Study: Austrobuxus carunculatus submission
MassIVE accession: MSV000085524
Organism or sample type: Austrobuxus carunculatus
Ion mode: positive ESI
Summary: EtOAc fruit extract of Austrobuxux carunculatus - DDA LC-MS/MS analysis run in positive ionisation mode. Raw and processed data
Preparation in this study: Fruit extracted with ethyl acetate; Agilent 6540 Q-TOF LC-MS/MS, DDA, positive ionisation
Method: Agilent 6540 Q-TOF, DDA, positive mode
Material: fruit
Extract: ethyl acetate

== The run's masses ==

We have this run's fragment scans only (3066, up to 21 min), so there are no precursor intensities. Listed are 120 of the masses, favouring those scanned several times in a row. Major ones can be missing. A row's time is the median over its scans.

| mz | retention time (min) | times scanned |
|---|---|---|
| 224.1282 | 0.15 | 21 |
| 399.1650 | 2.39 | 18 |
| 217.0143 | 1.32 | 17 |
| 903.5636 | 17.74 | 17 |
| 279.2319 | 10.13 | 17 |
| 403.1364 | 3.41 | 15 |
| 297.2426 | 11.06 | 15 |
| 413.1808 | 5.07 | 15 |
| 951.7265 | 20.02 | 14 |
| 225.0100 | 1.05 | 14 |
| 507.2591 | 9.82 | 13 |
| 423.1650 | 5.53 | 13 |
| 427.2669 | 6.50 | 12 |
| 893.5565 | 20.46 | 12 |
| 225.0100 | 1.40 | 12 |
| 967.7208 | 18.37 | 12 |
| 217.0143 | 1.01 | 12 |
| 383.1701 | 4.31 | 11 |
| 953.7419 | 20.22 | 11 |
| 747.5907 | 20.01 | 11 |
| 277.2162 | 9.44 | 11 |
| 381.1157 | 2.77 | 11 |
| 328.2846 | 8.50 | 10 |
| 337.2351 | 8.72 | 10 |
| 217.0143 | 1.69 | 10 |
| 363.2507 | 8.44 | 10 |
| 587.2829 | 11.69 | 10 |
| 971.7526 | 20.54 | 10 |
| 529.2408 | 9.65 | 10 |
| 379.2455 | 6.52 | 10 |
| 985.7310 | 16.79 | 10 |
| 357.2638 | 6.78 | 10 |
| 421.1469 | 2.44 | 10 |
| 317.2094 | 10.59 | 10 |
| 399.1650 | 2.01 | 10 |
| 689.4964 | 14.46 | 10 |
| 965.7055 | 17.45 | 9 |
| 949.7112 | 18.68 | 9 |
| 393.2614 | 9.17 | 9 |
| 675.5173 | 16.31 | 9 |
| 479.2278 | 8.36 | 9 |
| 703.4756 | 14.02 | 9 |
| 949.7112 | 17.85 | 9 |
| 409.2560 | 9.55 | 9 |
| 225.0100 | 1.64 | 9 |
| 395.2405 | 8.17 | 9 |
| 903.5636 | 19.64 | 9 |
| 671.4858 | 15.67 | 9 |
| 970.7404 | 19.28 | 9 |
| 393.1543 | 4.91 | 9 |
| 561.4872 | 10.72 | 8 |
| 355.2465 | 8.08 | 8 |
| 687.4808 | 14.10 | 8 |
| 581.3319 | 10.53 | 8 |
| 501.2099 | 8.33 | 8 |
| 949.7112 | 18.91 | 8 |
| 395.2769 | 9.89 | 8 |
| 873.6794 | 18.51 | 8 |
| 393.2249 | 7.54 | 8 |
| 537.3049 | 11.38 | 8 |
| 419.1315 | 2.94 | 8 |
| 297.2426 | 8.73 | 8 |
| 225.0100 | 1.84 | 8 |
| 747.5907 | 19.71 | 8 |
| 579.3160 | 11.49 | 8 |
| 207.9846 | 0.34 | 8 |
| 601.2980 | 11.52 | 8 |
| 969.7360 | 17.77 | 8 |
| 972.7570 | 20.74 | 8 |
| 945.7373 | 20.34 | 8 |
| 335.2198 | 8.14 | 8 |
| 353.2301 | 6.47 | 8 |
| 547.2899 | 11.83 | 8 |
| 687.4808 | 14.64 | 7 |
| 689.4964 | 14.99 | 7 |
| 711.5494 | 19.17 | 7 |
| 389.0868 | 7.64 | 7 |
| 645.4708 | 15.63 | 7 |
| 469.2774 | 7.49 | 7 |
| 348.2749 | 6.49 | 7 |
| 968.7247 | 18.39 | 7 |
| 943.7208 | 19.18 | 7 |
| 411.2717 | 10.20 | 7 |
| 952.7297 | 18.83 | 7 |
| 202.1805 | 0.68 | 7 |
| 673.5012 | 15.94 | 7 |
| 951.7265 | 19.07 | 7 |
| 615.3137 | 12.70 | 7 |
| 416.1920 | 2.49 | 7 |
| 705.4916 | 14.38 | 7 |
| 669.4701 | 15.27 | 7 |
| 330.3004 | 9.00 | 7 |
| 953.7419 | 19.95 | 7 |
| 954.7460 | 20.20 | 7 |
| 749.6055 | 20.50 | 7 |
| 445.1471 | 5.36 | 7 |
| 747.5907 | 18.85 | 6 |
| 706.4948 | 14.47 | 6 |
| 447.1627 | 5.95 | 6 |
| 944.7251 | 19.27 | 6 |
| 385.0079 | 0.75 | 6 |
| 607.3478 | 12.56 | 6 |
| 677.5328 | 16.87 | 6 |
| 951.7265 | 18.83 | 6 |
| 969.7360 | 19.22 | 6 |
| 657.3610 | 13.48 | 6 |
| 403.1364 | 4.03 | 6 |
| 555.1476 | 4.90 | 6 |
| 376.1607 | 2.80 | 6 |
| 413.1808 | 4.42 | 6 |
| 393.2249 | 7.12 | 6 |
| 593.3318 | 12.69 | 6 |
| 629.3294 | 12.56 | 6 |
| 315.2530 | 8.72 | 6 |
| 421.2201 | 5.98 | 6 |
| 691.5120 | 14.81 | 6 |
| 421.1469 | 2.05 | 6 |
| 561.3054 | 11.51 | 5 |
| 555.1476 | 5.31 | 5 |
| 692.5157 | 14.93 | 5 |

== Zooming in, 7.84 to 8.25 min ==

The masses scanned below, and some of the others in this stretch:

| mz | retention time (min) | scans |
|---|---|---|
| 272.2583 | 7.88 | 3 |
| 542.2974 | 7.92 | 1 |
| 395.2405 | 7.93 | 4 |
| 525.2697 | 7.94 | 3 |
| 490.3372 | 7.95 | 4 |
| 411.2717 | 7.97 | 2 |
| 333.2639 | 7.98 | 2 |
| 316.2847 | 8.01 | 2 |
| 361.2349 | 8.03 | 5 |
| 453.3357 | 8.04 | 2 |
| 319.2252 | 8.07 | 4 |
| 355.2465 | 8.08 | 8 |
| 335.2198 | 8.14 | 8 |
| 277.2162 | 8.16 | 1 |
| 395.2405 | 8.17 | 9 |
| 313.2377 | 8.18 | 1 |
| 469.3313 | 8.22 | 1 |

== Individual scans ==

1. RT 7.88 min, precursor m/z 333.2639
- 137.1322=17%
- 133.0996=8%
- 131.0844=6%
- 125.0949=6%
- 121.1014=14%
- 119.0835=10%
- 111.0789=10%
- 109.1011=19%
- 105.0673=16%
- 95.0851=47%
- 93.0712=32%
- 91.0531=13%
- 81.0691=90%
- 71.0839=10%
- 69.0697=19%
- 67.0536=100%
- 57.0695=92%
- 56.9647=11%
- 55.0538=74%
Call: Likely formula C18H36O5 ([M+H]+, ion C18H37O5+). (p = 0.96).
Annotated peaks: m/z 55.0538 C4H7+ | m/z 57.0695 C4H9+ | m/z 67.0536 C5H7+ | m/z 69.0697 C5H9+ | m/z 81.0691 C6H9+ | m/z 95.0851 C7H11+ | m/z 109.1011 C8H13+ | m/z 121.1014 C9H13+ | m/z 125.0949 C8H13O+ | m/z 137.1322 C10H17+

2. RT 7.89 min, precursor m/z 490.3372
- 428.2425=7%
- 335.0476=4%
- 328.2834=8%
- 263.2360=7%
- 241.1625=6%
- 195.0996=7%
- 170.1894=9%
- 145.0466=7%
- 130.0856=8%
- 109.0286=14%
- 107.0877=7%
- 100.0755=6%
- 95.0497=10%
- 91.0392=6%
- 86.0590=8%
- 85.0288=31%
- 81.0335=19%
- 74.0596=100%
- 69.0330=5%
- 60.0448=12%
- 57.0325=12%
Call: Small ions: 109.0286 C6H5O2+, 100.0755 C5H10NO+, 91.0392 C3H7O3+, 85.0288 C4H5O2+, 81.0335 C5H5O+, 74.0596 C3H8NO+, 60.0448 C2H6NO+.

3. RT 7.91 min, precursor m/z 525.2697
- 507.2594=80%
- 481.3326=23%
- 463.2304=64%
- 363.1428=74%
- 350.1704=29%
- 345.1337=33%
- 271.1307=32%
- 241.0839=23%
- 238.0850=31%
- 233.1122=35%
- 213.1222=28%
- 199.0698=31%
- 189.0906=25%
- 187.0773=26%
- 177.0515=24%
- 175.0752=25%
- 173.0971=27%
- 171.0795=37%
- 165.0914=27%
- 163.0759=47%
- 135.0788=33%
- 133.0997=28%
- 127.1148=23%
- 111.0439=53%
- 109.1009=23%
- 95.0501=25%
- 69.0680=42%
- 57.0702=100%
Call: Mass differences fit H2O to 507.2594. Small ions: 165.0914 C10H13O2+, 111.0439 C6H7O2+, 109.1009 C8H13+, 57.0702 C4H9+.

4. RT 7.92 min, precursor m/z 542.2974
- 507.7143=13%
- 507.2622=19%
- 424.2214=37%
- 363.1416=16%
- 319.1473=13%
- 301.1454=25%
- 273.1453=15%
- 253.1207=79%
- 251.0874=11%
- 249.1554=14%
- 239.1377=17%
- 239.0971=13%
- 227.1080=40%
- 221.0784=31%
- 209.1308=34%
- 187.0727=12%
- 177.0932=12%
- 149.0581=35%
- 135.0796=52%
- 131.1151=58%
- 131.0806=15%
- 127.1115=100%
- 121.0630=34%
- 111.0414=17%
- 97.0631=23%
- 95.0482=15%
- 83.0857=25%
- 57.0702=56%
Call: Small ions: 127.1115 C8H15O+, 83.0857 C6H11+, 57.0702 C4H9+.

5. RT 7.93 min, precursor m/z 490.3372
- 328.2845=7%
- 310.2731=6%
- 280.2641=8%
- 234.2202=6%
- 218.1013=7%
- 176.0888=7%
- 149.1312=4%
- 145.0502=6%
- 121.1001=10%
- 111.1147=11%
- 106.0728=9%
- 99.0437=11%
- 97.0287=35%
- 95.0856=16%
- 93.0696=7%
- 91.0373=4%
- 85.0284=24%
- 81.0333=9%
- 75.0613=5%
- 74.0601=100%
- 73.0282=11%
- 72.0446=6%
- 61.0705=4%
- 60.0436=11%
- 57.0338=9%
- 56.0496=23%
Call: Candidate ion formulas, none certain: C25H48NO8+, score 0.64. Assuming C25H48NO8+: assigned product ions: 328.2845 C19H38NO3+, 310.2731 C19H36NO2+, 280.2641 C18H34NO+, 218.1013 C9H16NO5+, 145.0502 C6H9O4+, 121.1001 C9H13+, 99.0437 C5H7O2+, 97.0287 C5H5O2+, 95.0856 C7H11+, 93.0696 C7H9+, 85.0284 C4H5O2+, 81.0333 C5H5O+, 74.0601 C3H8NO+, 73.0282 C3H5O2+, 72.0446 C3H6NO+, 60.0436 C2H6NO+, 57.0338 C3H5O+, 56.0496 C3H6N+.

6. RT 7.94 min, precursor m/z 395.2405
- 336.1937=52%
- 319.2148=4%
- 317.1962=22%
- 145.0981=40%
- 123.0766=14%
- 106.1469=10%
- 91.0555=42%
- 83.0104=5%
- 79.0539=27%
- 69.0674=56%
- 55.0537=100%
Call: Small ions: 79.0539 C6H7+, 55.0537 C4H7+.

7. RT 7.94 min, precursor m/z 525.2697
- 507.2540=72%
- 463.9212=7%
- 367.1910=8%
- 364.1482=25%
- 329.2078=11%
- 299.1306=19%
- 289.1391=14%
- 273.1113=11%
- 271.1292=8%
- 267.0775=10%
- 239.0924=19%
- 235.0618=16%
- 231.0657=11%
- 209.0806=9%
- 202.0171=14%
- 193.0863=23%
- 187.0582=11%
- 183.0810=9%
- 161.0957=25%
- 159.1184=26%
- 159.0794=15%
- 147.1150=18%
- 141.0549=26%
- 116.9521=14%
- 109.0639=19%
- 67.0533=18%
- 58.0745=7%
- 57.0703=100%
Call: Small ions: 141.0549 C7H9O3+, 57.0703 C4H9+.

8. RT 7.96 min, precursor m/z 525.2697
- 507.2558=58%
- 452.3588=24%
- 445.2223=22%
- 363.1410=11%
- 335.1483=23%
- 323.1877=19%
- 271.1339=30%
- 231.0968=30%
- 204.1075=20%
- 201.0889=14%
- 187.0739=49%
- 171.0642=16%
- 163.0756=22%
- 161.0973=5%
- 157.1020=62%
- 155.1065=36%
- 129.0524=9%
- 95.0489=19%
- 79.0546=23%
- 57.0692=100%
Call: Small ions: 155.1065 C9H15O2+, 95.0489 C6H7O+, 79.0546 C6H7+, 57.0692 C4H9+.

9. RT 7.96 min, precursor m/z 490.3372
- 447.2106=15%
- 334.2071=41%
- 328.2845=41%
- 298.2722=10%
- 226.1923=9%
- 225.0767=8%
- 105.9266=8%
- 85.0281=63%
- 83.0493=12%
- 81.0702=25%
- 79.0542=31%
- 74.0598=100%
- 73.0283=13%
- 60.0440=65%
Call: Mass differences fit C6H10O5 to 328.2845. Candidate ion formulas, none certain: C25H48NO8+, score 0.75. Assuming C25H48NO8+: assigned ions: 328.2845 C19H38NO3+, 85.0281 C4H5O2+, 83.0493 C5H7O+, 81.0702 C6H9+, 79.0542 C6H7+, 74.0598 C3H8NO+, 73.0283 C3H5O2+, 60.0440 C2H6NO+.

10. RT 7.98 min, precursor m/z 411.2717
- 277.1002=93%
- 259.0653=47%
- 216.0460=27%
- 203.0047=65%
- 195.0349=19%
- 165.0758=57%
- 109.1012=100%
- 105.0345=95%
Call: Small ions: 165.0758 C6H13O5+, 109.1012 C8H13+.

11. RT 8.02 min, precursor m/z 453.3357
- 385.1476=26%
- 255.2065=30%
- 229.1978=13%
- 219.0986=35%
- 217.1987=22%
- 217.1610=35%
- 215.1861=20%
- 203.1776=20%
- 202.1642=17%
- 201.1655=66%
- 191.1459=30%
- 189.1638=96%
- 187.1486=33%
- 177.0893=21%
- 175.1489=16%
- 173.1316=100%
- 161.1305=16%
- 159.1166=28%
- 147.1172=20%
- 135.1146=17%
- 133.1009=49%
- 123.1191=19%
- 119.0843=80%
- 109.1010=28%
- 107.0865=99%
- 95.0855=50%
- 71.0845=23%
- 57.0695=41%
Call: The ion is C30H45O3+.

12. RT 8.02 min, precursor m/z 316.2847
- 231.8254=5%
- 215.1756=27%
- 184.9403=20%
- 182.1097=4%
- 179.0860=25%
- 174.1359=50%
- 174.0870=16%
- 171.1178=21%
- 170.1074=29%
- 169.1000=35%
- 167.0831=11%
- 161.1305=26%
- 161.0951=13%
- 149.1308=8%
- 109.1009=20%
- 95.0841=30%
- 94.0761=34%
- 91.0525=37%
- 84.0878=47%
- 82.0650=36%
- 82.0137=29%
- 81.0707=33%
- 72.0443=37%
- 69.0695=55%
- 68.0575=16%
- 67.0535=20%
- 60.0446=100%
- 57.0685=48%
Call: Likely formula C18H37NO3 ([M+H]+, ion C18H38NO3+).

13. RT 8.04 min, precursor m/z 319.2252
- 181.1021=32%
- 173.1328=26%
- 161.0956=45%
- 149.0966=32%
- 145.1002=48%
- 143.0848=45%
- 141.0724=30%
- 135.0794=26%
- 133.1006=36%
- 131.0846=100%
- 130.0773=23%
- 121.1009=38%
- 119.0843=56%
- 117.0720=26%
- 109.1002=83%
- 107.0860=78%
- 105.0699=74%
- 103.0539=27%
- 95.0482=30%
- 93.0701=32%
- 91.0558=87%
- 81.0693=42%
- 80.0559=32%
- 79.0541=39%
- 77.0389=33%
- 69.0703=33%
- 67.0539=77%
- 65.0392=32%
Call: Small ions: 173.1328 C13H17+, 143.0848 C11H11+, 133.1006 C10H13+, 121.1009 C9H13+, 107.0860 C8H11+, 105.0699 C8H9+, 103.0539 C8H7+, 93.0701 C7H9+, 81.0693 C6H9+, 79.0541 C6H7+, 77.0389 C6H5+, 69.0703 C5H9+, 67.0539 C5H7+.

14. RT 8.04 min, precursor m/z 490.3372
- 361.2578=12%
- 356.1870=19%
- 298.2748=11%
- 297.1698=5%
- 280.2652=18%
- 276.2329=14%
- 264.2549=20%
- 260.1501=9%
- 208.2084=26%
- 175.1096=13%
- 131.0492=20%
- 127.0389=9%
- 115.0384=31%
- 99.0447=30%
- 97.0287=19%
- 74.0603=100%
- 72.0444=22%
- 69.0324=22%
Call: Small ions: 127.0389 C6H7O3+, 115.0384 C5H7O3+, 97.0287 C5H5O2+, 74.0603 C3H8NO+, 72.0444 C3H6NO+.

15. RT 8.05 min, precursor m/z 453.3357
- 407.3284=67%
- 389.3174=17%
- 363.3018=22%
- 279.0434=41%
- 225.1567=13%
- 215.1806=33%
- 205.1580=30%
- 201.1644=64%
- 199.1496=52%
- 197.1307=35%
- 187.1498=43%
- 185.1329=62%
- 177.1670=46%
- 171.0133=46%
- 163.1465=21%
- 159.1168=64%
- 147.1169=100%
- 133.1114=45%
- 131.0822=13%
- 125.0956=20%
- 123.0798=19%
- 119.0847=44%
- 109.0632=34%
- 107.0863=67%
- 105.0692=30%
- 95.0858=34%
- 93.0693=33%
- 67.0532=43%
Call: The ion is C30H45O3+. (p = 0.99).
Annotated peaks: m/z 67.0532 C5H7+ | m/z 93.0693 C7H9+ | m/z 95.0858 C7H11+ | m/z 105.0692 C8H9+ | m/z 107.0863 C8H11+ | m/z 119.0847 C9H11+ | m/z 123.0798 C8H11O+ | m/z 125.0956 C8H13O+ | m/z 147.1169 C11H15+ | m/z 159.1168 C12H15+ | m/z 185.1329 C14H17+ | m/z 201.1644 C15H21+ | m/z 205.1580 C14H21O+
Structure candidates for C30H48O5 [M+H-2H2O]+, most likely first: euscaphic acid, CC1CCC2(C(=O)O)CCC3(C)C(=CCC4C5(C)CC(O)C(O)C(C)(C)C5CCC43C)C2C1(C)O (0.06) | Asiatic Acid, CC1CCC2(C(=O)O)CCC3(C)C(=CCC4C5(C)CC(O)C(O)C(C)(CO)C5CCC43C)C2C1C (0.04) | other (0.90)

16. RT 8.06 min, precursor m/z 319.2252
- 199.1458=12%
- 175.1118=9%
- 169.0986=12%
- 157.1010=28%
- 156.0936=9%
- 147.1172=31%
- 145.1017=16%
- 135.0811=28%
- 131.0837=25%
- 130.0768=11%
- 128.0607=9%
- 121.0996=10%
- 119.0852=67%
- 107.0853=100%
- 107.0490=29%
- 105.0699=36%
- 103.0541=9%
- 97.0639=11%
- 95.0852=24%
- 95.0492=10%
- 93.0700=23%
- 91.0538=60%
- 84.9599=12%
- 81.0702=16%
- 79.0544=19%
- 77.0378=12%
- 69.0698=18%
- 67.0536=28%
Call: Small ions: 157.1010 C12H13+, 147.1172 C11H15+, 119.0852 C9H11+, 107.0853 C8H11+, 107.0490 C7H7O+, 105.0699 C8H9+, 103.0541 C8H7+, 95.0852 C7H11+, 95.0492 C6H7O+, 93.0700 C7H9+, 91.0538 C7H7+, 81.0702 C6H9+, 79.0544 C6H7+, 77.0378 C6H5+, 69.0698 C5H9+, 67.0536 C5H7+.

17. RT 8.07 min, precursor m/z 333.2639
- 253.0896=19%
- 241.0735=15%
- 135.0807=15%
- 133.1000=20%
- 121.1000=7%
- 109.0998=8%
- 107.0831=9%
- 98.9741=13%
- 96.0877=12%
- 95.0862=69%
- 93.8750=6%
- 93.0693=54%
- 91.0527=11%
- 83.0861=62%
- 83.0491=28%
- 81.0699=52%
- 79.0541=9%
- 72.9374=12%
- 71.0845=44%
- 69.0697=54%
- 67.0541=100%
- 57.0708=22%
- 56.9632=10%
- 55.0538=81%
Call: Likely formula C18H36O5 ([M+H]+, ion C18H37O5+). (p = 0.95). Class: Fatty Acyls.
Annotated peaks: m/z 55.0538 C4H7+ | m/z 57.0708 C4H9+ | m/z 67.0541 C5H7+ | m/z 69.0697 C5H9+ | m/z 71.0845 C5H11+ | m/z 79.0541 C6H7+ | m/z 81.0699 C6H9+ | m/z 83.0491 C5H7O+ | m/z 83.0861 C6H11+ | m/z 93.0693 C7H9+ | m/z 95.0862 C7H11+ | m/z 135.0807 C9H11O+

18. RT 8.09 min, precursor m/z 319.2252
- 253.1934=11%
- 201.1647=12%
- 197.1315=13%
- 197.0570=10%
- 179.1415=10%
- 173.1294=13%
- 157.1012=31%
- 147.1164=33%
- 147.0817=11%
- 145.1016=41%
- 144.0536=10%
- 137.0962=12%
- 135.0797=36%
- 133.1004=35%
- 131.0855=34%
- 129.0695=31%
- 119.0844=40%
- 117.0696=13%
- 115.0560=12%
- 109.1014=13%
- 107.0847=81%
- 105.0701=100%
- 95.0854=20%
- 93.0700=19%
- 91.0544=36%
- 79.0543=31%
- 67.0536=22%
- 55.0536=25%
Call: Small ions: 157.1012 C12H13+, 147.1164 C11H15+, 137.0962 C9H13O+, 133.1004 C10H13+, 131.0855 C10H11+, 129.0695 C10H9+, 117.0696 C9H9+, 109.1014 C8H13+, 105.0701 C8H9+, 95.0854 C7H11+, 93.0700 C7H9+, 91.0544 C7H7+, 79.0543 C6H7+, 67.0536 C5H7+, 55.0536 C4H7+.

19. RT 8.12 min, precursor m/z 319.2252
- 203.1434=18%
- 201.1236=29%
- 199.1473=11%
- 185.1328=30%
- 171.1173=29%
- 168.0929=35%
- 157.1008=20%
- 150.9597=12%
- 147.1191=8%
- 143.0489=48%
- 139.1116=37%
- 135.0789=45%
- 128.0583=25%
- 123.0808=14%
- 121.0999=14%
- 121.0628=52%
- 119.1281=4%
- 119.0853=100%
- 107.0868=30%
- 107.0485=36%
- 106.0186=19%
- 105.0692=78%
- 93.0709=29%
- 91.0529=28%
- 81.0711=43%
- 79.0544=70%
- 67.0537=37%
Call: Small ions: 157.1008 C12H13+, 139.1116 C9H15O+, 123.0808 C8H11O+, 119.0853 C9H11+, 105.0692 C8H9+, 79.0544 C6H7+, 67.0537 C5H7+.

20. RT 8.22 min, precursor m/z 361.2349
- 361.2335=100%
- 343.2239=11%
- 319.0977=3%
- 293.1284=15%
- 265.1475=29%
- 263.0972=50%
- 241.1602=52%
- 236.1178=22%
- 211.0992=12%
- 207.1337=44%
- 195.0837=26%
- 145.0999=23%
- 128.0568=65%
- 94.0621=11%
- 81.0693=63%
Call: Tentative composition C20H34NaO4+. This scan alone may not settle the call.

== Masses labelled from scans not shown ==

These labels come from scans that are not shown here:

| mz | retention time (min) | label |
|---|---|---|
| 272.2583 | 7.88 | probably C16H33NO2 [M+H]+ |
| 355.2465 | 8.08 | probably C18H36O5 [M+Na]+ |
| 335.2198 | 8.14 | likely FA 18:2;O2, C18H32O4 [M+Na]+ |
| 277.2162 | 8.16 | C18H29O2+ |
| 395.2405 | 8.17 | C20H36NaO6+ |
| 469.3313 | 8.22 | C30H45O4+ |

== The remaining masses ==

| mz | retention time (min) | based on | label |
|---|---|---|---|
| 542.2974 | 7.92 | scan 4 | unknown |
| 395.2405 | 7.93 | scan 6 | unknown |
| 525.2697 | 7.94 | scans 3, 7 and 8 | unknown |
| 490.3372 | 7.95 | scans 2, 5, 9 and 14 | unknown |
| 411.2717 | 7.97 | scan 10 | unknown |
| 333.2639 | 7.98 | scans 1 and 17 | probably C18H36O5 [M+H]+ |
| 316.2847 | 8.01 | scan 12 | probably C18H37NO3 [M+H]+ |
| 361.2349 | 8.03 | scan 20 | tentatively C20H34NaO4+ |
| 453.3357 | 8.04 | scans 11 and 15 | probably C30H45O3+ |
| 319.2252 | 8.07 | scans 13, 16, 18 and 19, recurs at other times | unknown (perhaps background, or a peak's tail) |
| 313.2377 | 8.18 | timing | probably [M+H]+ of the molecule that gives 335.2198 (likely FA 18:2;O2) |

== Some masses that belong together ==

- At 8.14 min, 2 masses probably come from one molecule, likely FA 18:2;O2 (C18H32O4): 335.2198 [M+Na]+ and 313.2377 [M+H]+.